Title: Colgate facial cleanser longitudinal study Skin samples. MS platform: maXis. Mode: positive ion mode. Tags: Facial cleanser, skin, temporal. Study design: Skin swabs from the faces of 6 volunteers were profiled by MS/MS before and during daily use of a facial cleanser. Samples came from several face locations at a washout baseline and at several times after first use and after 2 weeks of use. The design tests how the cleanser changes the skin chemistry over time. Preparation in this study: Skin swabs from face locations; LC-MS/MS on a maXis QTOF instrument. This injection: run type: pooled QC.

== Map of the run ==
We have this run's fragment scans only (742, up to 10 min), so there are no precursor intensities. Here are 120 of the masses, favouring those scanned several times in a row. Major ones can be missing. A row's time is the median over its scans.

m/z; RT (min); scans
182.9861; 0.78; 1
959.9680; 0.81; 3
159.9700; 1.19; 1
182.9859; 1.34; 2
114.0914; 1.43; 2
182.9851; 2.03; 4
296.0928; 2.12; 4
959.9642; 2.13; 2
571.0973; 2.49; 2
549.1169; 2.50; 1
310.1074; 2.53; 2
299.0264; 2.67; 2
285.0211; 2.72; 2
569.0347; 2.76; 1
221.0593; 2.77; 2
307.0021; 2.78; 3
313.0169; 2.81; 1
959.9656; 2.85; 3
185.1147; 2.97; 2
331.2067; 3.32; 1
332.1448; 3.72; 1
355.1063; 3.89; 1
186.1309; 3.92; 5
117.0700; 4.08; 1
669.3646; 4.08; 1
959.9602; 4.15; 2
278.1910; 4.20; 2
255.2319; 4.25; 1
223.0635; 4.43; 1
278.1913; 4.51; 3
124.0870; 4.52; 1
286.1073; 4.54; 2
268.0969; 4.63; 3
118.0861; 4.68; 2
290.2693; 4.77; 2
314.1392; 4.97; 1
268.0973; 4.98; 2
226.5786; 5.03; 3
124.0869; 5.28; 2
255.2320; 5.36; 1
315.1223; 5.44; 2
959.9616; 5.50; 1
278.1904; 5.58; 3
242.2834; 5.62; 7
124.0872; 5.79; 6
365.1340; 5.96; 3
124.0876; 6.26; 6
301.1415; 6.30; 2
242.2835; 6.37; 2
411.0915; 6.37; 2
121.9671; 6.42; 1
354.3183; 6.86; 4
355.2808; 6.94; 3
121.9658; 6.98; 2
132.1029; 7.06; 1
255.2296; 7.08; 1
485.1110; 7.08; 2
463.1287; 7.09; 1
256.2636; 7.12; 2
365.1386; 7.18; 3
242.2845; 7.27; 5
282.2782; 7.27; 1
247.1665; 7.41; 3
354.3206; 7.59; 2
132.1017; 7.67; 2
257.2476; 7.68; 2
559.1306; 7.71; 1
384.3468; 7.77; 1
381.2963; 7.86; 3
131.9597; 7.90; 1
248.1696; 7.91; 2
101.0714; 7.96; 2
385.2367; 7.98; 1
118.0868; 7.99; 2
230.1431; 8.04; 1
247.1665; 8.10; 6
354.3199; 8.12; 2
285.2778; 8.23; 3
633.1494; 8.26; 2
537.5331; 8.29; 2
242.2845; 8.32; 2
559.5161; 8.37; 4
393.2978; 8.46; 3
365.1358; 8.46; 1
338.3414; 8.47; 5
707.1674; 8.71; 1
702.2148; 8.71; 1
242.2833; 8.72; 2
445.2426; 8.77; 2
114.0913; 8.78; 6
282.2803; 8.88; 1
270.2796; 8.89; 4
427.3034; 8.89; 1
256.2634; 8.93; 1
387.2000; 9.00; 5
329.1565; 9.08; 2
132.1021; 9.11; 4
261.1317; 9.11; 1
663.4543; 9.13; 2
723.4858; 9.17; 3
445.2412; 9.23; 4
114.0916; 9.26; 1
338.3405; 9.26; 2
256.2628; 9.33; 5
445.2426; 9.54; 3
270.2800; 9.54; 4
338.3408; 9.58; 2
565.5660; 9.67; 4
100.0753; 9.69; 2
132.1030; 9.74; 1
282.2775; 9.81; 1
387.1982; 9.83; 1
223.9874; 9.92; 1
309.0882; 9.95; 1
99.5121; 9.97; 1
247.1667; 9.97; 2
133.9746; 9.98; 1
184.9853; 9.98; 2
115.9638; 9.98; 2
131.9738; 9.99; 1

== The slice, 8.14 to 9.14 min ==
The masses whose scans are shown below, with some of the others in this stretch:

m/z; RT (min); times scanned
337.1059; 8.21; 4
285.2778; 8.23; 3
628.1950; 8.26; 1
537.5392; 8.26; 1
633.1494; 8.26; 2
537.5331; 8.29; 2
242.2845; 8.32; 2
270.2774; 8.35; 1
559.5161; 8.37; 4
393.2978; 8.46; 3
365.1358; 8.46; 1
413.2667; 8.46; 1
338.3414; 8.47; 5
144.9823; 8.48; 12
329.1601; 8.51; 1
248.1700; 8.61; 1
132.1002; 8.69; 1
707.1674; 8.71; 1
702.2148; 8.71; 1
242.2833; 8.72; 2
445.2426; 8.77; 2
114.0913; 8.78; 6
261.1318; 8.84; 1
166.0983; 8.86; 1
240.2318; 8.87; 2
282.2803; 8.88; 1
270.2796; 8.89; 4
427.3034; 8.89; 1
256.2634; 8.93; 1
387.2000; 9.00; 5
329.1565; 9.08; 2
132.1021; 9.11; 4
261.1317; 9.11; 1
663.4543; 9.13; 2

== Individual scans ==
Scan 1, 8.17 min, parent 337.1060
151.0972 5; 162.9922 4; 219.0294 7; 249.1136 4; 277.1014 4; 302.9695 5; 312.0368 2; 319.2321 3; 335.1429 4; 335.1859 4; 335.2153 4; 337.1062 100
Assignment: Best ion formula, uncertain: C20H17O5+.

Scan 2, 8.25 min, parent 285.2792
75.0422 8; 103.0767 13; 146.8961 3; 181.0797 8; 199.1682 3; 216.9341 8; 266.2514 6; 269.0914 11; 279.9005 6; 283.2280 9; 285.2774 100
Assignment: Best ion formula, uncertain: C18H37O2+.

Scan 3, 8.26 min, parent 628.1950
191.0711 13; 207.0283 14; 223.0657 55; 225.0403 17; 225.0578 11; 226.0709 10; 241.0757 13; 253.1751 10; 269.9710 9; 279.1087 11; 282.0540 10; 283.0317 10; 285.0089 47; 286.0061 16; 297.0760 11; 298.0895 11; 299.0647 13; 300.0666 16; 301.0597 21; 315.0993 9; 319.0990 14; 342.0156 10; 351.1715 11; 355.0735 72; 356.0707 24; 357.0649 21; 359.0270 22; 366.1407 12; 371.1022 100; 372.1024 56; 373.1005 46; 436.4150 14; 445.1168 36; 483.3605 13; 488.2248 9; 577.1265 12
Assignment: Reads as siloxane background ion. (p = 0.95)

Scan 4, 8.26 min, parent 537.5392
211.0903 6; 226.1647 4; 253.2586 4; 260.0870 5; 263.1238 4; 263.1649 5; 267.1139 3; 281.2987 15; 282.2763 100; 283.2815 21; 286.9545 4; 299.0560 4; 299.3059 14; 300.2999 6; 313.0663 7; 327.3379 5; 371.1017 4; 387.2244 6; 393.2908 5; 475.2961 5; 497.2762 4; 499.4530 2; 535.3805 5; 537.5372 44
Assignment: The ion is C34H69N2O2+. A better scan would help confirm this. Much of the strong signal is not assigned to this ion.

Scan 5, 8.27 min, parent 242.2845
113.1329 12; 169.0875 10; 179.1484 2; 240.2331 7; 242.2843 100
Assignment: The ion is C16H36N+.

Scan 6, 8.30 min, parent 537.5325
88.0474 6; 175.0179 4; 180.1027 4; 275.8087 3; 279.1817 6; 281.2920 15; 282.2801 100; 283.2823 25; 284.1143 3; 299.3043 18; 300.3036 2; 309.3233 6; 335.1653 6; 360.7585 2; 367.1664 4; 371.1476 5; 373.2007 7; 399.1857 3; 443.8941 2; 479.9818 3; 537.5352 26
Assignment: [M+H]+ of C34H68N2O2; a weak lead is N-[2-(hexadecanoylamino)ethyl]hexadecanamide, CCCCCCCCCCCCCCCC(=O)NCCNC(=O)CCCCCCCCCCCCCCC or something close to it. A better scan would help confirm this. (p = 0.63).
Annotated peaks: 282.2801 C18H36NO+ | 299.3043 C18H39N2O+ | 309.3233 C20H41N2+ | 537.5352 C34H69N2O2+ precursor

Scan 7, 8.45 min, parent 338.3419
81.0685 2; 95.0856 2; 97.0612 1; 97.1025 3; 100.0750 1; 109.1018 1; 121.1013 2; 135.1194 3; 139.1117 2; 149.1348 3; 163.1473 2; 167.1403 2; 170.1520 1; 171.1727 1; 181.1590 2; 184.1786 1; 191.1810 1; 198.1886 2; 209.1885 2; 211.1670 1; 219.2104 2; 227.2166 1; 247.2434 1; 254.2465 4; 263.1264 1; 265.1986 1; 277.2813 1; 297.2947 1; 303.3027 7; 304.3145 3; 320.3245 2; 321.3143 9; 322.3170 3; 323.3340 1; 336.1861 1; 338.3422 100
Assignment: Probably FA 22:1 amide, C22H43NO, as [M+H]+.

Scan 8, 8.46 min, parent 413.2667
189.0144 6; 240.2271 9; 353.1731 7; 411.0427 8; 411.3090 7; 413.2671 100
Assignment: The ion is C24H38NaO4+. A better scan would help confirm this.

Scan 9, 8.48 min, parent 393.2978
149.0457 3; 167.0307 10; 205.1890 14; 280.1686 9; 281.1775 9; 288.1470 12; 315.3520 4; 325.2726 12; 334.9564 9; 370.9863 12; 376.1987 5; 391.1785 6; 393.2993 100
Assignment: Best ion formula, uncertain: C24H41O4+. A better scan would help confirm this.

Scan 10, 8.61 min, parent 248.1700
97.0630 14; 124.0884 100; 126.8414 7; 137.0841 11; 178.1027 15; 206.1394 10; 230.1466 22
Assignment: Best ion formula, uncertain: C12H19N6+. What was isolated is the M+1 isotope of that ion.

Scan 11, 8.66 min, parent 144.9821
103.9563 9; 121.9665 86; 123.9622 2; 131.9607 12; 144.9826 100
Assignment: Best ion formula, uncertain: C5H2N2NaS+. A better scan would help confirm this.

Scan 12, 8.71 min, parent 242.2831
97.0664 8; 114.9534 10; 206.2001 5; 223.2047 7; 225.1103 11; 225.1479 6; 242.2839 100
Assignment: Best ion formula, uncertain: C16H36N+.

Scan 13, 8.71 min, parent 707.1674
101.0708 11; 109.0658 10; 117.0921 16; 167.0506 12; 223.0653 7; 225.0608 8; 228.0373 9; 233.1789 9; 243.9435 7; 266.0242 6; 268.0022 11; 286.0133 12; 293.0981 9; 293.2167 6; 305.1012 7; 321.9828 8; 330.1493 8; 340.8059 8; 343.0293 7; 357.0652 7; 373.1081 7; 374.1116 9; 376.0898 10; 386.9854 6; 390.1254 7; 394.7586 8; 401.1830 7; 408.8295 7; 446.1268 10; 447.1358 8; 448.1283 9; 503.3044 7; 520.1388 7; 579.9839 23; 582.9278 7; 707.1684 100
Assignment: No confident formula. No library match.

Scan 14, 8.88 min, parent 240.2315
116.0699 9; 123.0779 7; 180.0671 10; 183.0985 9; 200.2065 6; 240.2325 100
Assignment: Best ion formula, uncertain: C15H30NO+. A better scan would help confirm this.

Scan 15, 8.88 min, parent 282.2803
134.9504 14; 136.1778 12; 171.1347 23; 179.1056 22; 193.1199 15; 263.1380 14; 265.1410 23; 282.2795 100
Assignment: Best ion formula, uncertain: C18H36NO+. A better scan would help confirm this. Much of the strong signal is not assigned to this ion.

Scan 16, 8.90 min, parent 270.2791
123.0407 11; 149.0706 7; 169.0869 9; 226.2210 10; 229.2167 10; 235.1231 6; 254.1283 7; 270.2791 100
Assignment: Best ion formula, uncertain: C17H36NO+. A better scan would help confirm this.

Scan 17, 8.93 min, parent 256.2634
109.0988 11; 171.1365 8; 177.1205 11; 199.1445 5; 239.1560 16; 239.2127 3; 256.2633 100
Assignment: The ion is C16H34NO+. A better scan would help confirm this.

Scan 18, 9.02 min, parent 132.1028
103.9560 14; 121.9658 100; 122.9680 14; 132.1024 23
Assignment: Best ion formula, uncertain: C6H14NO2+. Much of the strong signal is not assigned to this ion.

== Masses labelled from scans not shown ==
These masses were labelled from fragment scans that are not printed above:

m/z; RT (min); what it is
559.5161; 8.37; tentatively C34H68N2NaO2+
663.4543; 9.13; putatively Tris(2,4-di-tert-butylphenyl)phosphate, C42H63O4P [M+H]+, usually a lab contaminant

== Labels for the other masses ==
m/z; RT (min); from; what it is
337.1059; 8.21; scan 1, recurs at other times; tentatively C20H17O5+ (perhaps background, or a peak's tail)
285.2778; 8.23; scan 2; tentatively C18H37O2+
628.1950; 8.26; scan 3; probably a siloxane background ion
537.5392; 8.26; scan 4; probably C34H69N2O2+ (the spectrum may be mixed)
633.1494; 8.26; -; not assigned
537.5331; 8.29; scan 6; tentatively N-[2-(hexadecanoylamino)ethyl]hexadecanamide or an isomer, C34H68N2O2 [M+H]+, usually a lab contaminant
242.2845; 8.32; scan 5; probably C16H36N+
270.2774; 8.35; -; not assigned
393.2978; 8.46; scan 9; tentatively C24H41O4+
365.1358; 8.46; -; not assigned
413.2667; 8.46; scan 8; probably C24H38NaO4+
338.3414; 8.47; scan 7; likely FA 22:1 amide, C22H43NO [M+H]+, usually a lab contaminant
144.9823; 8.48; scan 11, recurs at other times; tentatively C5H2N2NaS+ (perhaps background, or a peak's tail)
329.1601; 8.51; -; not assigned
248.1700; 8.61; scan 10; perhaps an isotope peak of C12H19N6+
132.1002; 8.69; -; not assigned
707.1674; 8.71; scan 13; not assigned
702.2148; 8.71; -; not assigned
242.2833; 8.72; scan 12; tentatively C16H36N+
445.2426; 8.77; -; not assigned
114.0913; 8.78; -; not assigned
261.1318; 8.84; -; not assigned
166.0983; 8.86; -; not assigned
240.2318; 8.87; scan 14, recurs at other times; tentatively C15H30NO+ (perhaps background, or a peak's tail)
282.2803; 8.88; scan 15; tentatively C18H36NO+ (the spectrum may be mixed)
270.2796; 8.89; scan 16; tentatively C17H36NO+
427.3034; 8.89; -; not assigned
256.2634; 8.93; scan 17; probably C16H34NO+
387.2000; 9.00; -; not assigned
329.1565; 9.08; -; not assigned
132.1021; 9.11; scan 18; tentatively C6H14NO2+ (the spectrum may be mixed)
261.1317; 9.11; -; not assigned